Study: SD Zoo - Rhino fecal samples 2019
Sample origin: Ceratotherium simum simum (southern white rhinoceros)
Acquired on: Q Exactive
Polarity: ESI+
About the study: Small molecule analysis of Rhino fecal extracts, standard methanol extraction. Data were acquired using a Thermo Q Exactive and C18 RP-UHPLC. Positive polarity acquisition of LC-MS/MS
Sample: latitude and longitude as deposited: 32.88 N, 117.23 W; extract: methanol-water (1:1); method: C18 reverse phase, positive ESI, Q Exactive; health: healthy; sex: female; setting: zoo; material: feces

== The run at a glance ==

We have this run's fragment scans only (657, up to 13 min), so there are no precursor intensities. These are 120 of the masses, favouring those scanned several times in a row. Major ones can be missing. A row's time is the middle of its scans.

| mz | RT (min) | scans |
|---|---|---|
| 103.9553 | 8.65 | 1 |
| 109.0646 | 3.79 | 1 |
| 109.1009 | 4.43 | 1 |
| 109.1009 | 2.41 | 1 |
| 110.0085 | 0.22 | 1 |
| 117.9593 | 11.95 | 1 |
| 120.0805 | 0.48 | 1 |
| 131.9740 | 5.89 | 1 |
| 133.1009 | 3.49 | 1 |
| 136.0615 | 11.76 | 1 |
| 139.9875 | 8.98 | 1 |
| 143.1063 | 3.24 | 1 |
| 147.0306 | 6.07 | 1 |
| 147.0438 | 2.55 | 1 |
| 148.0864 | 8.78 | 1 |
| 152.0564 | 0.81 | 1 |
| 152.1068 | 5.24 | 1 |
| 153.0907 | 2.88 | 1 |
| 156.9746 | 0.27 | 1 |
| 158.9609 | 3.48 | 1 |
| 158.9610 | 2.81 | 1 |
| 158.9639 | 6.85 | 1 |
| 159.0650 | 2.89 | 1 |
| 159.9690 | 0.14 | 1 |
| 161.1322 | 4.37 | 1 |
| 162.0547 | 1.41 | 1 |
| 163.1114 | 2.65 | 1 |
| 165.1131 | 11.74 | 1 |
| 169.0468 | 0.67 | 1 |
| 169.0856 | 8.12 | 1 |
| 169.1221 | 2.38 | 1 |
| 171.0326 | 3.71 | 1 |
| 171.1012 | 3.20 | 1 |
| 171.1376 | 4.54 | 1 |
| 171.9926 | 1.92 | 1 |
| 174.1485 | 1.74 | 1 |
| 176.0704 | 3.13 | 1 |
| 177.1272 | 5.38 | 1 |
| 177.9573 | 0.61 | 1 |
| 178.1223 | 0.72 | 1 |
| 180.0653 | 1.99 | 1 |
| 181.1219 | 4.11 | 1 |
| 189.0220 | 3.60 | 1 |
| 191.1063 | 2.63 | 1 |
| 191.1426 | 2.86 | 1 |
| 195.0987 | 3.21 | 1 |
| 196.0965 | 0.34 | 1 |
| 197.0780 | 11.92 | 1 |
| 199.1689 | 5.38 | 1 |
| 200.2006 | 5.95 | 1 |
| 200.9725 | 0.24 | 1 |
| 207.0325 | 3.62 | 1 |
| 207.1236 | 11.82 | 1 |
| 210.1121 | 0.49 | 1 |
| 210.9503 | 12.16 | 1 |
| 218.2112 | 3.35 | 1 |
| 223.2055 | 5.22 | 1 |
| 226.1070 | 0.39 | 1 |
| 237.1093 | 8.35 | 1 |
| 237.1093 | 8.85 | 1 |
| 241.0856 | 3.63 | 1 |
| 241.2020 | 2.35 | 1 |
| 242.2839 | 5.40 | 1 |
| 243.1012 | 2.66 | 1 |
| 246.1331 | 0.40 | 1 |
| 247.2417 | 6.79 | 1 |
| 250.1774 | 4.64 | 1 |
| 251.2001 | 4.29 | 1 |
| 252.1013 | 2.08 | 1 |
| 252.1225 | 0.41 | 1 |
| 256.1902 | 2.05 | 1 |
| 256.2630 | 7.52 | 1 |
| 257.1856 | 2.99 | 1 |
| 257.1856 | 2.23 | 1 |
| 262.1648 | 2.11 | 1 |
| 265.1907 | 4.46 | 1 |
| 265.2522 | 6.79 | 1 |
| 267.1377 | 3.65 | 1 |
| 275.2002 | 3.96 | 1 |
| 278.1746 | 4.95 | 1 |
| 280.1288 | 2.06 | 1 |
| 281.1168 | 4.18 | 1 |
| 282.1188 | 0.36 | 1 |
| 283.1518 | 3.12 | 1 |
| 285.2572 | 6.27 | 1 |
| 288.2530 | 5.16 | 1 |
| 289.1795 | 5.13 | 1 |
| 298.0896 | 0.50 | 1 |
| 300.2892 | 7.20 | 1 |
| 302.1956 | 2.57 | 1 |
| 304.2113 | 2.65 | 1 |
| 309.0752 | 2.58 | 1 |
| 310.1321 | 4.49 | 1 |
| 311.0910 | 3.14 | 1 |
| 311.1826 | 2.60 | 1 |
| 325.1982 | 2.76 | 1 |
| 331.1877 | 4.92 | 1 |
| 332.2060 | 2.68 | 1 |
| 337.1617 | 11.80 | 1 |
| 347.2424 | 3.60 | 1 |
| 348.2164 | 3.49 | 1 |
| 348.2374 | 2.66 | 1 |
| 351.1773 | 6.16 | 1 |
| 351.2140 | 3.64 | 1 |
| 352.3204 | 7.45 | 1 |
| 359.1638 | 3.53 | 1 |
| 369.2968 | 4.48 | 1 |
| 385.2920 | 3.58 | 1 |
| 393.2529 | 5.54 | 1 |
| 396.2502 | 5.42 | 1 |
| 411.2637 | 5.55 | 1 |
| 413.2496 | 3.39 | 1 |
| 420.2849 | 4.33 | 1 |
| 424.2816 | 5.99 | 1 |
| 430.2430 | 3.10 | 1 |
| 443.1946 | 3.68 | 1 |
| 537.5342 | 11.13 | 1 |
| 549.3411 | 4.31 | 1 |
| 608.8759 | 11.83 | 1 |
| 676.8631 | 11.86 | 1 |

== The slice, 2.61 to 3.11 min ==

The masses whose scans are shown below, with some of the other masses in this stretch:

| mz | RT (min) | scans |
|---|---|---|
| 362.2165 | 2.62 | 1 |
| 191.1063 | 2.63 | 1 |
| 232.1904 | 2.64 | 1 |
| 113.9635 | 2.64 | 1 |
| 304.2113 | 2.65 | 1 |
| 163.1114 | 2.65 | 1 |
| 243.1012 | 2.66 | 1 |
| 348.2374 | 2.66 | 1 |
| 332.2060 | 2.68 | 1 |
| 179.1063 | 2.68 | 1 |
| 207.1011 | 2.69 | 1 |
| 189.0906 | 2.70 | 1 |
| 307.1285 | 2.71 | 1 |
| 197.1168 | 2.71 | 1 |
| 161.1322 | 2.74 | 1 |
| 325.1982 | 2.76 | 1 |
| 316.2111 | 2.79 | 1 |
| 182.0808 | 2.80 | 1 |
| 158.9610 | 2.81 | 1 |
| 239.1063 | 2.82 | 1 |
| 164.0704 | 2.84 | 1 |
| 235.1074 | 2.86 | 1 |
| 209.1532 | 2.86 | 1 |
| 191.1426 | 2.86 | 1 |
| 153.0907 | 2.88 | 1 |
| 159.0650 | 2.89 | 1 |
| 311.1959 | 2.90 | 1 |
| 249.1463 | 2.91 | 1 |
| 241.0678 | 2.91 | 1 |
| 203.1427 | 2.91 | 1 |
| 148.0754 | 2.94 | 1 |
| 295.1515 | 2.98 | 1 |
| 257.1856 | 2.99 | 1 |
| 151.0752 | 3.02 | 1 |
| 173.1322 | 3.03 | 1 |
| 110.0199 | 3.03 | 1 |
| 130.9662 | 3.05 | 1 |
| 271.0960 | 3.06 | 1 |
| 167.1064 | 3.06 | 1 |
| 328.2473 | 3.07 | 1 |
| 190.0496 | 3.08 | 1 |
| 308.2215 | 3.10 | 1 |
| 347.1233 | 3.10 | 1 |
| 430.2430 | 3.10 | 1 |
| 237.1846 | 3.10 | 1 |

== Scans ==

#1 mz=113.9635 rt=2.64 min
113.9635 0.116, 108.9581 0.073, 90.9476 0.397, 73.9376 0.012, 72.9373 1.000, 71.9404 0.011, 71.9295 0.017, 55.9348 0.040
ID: Reads as iron adduct ion (FeC2H4NO+). Confidence 0.97.

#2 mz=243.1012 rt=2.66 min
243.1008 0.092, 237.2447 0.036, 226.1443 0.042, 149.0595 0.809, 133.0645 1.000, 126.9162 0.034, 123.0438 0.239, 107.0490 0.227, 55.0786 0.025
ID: Ion formula C15H15O3+; adduct and structure open. Confidence 1.00.
Peak assignments: 243.1008 C15H15O3+ (precursor) | 149.0595 C9H9O2+ (C6H6O lost) | 133.0645 C9H9O+ (C6H6O2 lost) | 123.0438 C7H7O2+ (C8H8O lost) | 107.0490 C7H7O+ (C8H8O2 lost)

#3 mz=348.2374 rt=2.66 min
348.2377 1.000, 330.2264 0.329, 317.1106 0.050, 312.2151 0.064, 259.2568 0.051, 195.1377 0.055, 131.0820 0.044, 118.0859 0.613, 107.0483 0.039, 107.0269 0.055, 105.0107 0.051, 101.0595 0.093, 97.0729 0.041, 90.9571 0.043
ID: Ion formula probably C17H34NO6+. This scan alone may not settle the call. Confidence 0.83.
Peak assignments: 348.2377 C17H34NO6+ (precursor) | 330.2264 C17H32NO5+ (H2O lost) | 118.0859 C5H12NO2+ | 107.0483 C7H7O+ | 101.0595 C5H9O2+
Ranked candidates for C17H33NO6 [M+H]+: 0.16 CCC(C)CCC(=O)C(O)C(O)C(O)C(O)C(=O)NCC(C)CC | 0.84 something else

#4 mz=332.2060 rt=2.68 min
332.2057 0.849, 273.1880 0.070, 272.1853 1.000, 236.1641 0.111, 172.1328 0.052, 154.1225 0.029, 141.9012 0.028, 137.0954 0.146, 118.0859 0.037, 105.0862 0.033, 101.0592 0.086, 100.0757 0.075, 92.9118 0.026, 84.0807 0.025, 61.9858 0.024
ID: Ion C16H30NO6+, likely [M+H]+ of C16H29NO6; structure open. Confidence 0.78.
Peak assignments: 332.2057 C16H30NO6+ (precursor) | 272.1853 C14H26NO4+ (C2H4O2 lost) | 236.1641 C14H22NO2+ | 172.1328 C9H18NO2+ (C7H12O4 lost) | 137.0954 C9H13O+ (C7H17NO5 lost) | 101.0592 C5H9O2+ | 100.0757 C5H10NO+

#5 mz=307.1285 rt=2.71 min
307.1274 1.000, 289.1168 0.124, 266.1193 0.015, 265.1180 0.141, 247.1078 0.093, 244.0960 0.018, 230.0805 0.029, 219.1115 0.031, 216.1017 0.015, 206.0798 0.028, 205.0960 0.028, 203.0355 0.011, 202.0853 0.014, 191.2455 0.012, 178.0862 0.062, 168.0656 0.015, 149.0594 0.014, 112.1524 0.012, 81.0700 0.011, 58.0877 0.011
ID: Ion C15H19N2O5+, likely [M+H]+ of C15H18N2O5; structure open. Confidence 0.88.
Peak assignments: 307.1274 C15H19N2O5+ (precursor) | 265.1180 C13H17N2O4+ (C2H2O lost) | 247.1078 C13H15N2O3+ (C2H4O2 lost) | 244.0960 C14H14NO3+ (CH5NO2 lost) | 230.0805 C13H12NO3+ (C2H7NO2 lost) | 219.1115 C12H15N2O2+ (C3H4O3 lost) | 216.1017 C13H14NO2+ (C2H5NO3 lost) | 205.0960 C11H13N2O2+ (C4H6O3 lost) | 202.0853 C12H12NO2+ (C3H7NO3 lost) | 178.0862 C10H12NO2+ (C5H7NO3 lost) | 168.0656 C8H10NO3+ (C7H9NO2 lost) | 149.0594 C9H9O2+ (C6H10N2O3 lost) | 81.0700 C6H9+

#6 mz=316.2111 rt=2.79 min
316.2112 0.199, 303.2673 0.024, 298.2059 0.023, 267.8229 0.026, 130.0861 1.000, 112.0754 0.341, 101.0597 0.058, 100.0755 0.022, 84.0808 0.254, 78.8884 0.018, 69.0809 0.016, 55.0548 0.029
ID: Ion C16H30NO5+, likely [M+H]+ of C16H29NO5; structure open. Confidence 0.73.
Peak assignments: 316.2112 C16H30NO5+ (precursor) | 130.0861 C6H12NO2+ (C10H18O3 lost) | 112.0754 C6H10NO+ | 101.0597 C5H9O2+ | 84.0808 C5H10N+

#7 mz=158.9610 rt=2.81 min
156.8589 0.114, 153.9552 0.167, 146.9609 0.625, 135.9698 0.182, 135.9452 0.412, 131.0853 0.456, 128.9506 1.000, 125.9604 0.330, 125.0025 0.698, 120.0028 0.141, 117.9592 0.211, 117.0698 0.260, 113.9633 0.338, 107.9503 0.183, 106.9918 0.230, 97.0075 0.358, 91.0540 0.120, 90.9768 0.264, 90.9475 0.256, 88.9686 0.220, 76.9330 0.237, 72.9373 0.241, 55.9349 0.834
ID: Likely inorganic or metal-containing ion. Confidence 0.80.

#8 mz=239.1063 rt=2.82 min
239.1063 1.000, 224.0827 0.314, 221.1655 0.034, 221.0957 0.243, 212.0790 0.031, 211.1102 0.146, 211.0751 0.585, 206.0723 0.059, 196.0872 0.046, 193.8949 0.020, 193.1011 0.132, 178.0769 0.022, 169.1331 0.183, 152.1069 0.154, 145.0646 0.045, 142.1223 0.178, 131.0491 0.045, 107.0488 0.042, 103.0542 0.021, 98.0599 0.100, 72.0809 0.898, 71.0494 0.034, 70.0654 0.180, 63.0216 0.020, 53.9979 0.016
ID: Neutral losses: H2O to 221.0957, C2H4 to 211.0751, CH2O2 to 193.1011. By mass alone: 142.1223 C8H16NO+, 72.0809 C4H10N+, 70.0654 C4H8N+. Possible markers: 70.0654 (proline immonium). No confident formula. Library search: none.

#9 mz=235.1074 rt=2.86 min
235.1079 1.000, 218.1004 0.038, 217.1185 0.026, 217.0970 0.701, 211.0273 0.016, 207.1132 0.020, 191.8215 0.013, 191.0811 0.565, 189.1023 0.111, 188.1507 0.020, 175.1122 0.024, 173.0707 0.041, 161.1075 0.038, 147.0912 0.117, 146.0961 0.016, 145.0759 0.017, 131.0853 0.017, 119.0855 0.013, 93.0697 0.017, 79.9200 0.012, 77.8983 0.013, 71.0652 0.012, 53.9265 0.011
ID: Tentatively 4-(2-hydroxyethyl)-6,7-dimethyl-1H-quinoxaline-2,3-dione, Cc1cc2[nH]c(=O)c(=O)n(CCO)c2cc1C (C12H14N2O3, [M+H]+). Confidence 0.57.
Peak assignments: 235.1079 C12H15N2O3+ (precursor) | 217.0970 C12H13N2O2+ (H2O lost) | 191.0811 C10H11N2O2+ (C2H4O lost) | 189.1023 C11H13N2O+ (CH2O2 lost) | 173.0707 C10H9N2O+ (C2H6O2 lost) | 161.1075 C10H13N2+ (C2H2O3 lost) | 147.0912 C9H11N2+ (C3H4O3 lost)
Ranked candidates for C12H14N2O3 [M+H]+: 0.57 4-(2-hydroxyethyl)-6,7-dimethyl-1H-quinoxaline-2,3-dione, Cc1cc2[nH]c(=O)c(=O)n(CCO)c2cc1C | 0.43 something else

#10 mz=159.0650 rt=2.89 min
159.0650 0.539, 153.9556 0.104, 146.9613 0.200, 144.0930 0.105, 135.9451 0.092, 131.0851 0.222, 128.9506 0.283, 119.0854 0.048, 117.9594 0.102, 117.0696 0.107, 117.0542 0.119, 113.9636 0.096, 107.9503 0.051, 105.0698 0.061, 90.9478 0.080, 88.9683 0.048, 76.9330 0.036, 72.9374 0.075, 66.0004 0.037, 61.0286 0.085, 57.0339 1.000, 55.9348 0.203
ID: Ion formula probably C7H11O4+. May be an in-source fragment.

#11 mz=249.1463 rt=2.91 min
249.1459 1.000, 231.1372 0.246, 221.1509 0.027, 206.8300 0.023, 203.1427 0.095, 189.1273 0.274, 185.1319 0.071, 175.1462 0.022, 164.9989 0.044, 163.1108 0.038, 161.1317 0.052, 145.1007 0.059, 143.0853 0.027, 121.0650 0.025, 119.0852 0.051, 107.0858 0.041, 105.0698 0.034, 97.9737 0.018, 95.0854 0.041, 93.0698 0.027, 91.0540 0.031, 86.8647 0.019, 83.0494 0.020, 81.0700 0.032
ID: Ion formula probably C13H22NaO3+. Another ion of the same compound would help confirm this. Confidence 0.68.
Peak assignments: 249.1459 C13H22NaO3+ (precursor) | 221.1509 C12H22NaO2+ (CO lost) | 189.1273 C13H17O+ | 163.1108 C11H15O+ | 161.1317 C12H17+ | 145.1007 C11H13+ | 143.0853 C11H11+ | 121.0650 C8H9O+ | 119.0852 C9H11+ | 107.0858 C8H11+ (C5H11NaO3 lost) | 105.0698 C8H9+ | 95.0854 C7H11+ (C6H11NaO3 lost) | 93.0698 C7H9+ (C6H13NaO3 lost) | 91.0540 C7H7+ | 83.0494 C5H7O+ (C8H15NaO2 lost) | 81.0700 C6H9+ (C7H13NaO3 lost)

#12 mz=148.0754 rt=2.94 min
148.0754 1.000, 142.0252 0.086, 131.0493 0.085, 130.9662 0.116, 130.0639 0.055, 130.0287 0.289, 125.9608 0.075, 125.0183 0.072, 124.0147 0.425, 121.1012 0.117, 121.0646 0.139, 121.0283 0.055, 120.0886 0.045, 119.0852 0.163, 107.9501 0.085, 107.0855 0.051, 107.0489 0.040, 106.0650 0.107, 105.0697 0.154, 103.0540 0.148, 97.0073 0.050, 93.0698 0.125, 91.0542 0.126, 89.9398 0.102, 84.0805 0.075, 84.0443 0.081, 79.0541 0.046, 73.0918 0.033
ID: Ion formula C9H10NO+; adduct and structure open.

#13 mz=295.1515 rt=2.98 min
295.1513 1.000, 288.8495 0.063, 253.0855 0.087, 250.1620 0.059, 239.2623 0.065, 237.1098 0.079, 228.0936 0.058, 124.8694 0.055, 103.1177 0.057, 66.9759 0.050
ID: Ion formula probably C14H24NaO5+. This scan alone may not settle the call.

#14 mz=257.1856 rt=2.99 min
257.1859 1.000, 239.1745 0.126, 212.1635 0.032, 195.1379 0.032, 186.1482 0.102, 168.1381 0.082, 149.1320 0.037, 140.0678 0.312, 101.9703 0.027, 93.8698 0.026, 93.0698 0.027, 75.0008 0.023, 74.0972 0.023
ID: Ion formula C13H25N2O3+; adduct and structure open. Confidence 0.91.
Peak assignments: 257.1859 C13H25N2O3+ (precursor) | 239.1745 C13H23N2O2+ (H2O lost) | 212.1635 C12H22NO2+ (CH3NO lost) | 195.1379 C12H19O2+ (CH6N2O lost) | 186.1482 C10H20NO2+ (C3H5NO lost) | 168.1381 C10H18NO+ (C3H7NO2 lost) | 149.1320 C11H17+ (C2H8N2O3 lost) | 93.0698 C7H9+ (C6H16N2O3 lost) | 74.0972 C4H12N+ (C9H13NO3 lost)

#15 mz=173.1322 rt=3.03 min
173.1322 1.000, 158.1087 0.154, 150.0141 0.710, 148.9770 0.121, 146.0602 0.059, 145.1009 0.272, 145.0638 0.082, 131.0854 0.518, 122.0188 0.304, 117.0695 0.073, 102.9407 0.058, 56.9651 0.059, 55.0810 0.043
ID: Ion formula C13H17+; adduct and structure open. This scan alone may not settle the call.

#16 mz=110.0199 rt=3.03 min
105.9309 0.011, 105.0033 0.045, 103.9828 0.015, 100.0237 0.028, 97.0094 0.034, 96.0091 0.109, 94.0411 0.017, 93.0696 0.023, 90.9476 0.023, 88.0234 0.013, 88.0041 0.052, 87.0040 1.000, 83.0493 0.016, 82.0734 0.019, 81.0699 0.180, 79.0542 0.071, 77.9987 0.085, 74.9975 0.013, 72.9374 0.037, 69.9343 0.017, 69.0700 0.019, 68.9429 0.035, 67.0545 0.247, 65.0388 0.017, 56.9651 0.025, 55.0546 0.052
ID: No confident formula. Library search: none.

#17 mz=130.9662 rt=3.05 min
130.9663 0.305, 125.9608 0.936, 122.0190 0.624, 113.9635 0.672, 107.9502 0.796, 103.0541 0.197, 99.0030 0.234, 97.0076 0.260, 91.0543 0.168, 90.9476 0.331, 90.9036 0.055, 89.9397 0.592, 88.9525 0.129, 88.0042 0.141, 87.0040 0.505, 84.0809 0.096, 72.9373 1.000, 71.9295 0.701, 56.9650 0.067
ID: Reads as iron adduct ion (FeC2H5NO2+). Confidence 0.97.

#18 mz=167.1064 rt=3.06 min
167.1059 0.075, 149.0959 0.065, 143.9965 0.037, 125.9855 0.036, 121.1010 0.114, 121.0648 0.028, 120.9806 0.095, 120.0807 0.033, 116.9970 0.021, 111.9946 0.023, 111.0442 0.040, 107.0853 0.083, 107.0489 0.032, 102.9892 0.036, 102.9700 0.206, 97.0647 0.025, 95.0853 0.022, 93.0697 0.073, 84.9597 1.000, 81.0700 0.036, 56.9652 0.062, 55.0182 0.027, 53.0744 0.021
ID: Ion formula probably C10H15O2+. Some main peaks are unassigned, so the spectrum may be mixed.

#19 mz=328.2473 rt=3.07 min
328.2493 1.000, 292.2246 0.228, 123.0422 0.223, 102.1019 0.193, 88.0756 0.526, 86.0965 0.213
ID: Ion formula probably C18H34NO4+. This scan alone may not settle the call. Confidence 0.83.
Peak assignments: 328.2493 C18H34NO4+ (precursor) | 88.0756 C4H10NO+ | 86.0965 C5H12N+

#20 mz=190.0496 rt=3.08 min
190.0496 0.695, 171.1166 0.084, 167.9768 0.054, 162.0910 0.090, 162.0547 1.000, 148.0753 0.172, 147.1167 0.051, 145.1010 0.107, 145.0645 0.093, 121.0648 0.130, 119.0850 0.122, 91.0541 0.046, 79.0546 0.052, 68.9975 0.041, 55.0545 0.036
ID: Tentatively Kynurenic acid, O=C(O)c1cc(=O)c2ccccc2[nH]1 (C10H7NO3, [M+H]+). Confidence 0.51. Likely class: Quinolines and derivatives.
Peak assignments: 190.0496 C10H8NO3+ (precursor) | 162.0547 C9H8NO2+ (CO lost) | 91.0541 C7H7+ (C3HNO3 lost) | 68.9975 C3HO2+ (C7H7NO lost)
Ranked candidates for C10H7NO3 [M+H]+: 0.51 Kynurenic acid, O=C(O)c1cc(=O)c2ccccc2[nH]1 | 0.07 8-hydroxy-2-quinolinecarboxylic acid, O=C(O)c1ccc2cccc(O)c2n1 | 0.42 something else

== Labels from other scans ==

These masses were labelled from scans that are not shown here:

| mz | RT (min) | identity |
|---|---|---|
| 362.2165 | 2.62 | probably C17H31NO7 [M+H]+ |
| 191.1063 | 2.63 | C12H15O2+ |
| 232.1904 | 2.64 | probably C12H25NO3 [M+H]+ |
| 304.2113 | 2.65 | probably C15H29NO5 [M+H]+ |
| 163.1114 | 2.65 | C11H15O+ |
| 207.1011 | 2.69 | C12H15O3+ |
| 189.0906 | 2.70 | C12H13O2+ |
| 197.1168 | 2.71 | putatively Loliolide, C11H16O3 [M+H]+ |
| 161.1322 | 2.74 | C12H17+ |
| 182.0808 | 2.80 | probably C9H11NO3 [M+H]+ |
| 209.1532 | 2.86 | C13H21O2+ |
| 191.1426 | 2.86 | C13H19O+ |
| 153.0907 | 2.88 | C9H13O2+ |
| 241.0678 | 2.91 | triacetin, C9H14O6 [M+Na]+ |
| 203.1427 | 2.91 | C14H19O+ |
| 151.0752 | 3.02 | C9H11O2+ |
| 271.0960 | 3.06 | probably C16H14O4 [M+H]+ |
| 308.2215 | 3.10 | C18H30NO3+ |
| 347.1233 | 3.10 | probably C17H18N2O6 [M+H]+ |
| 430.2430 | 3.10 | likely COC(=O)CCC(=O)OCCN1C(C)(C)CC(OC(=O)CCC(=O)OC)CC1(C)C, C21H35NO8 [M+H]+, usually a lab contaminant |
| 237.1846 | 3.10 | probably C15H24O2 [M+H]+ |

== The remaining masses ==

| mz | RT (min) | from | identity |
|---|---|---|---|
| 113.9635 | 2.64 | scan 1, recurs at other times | probably an iron adduct ion (perhaps background, or a peak's tail) |
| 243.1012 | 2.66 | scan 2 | C15H15O3+ |
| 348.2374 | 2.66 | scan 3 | tentatively C17H34NO6+ |
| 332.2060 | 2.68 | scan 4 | probably C16H29NO6 [M+H]+ |
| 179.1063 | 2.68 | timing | probably [M+H-H2O]+ of the molecule that gives 197.1168 (putatively Loliolide) |
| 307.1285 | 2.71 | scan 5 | probably C15H18N2O5 [M+H]+ |
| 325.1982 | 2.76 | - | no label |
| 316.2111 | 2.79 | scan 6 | probably C16H29NO5 [M+H]+ |
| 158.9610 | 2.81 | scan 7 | probably an inorganic or metal-containing ion |
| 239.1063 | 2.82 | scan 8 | no label |
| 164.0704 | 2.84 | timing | probably [M+H-H2O]+ of the molecule that gives 182.0808 (C9H11NO3) |
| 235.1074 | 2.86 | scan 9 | tentatively 4-(2-hydroxyethyl)-6,7-dimethyl-1H-quinoxaline-2,3-dione, C12H14N2O3 [M+H]+ |
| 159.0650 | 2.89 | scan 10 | tentatively C7H11O4+ |
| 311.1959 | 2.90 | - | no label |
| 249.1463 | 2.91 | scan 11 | tentatively C13H22NaO3+ |
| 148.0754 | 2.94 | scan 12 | probably C9H10NO+ |
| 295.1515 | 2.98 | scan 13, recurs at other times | tentatively C14H24NaO5+ (perhaps background, or a peak's tail) |
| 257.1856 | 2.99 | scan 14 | C13H25N2O3+ |
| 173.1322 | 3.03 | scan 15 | probably C13H17+ |
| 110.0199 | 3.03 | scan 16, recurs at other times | no label (perhaps background, or a peak's tail) |
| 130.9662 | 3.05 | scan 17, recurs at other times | probably an iron adduct ion (perhaps background, or a peak's tail) |
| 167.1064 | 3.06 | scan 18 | tentatively C10H15O2+ (the spectrum may be mixed) |
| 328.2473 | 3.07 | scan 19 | tentatively C18H34NO4+ |
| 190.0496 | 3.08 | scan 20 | tentatively Kynurenic acid, C10H7NO3 [M+H]+ |

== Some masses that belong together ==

- At 2.71 min, 2 masses probably come from one molecule, putatively Loliolide (C11H16O3): 197.1168 [M+H]+ and 179.1063 [M+H-H2O]+.
- At 2.80 min, 2 masses probably come from one molecule, C9H11NO3: 182.0808 [M+H]+ and 164.0704 [M+H-H2O]+.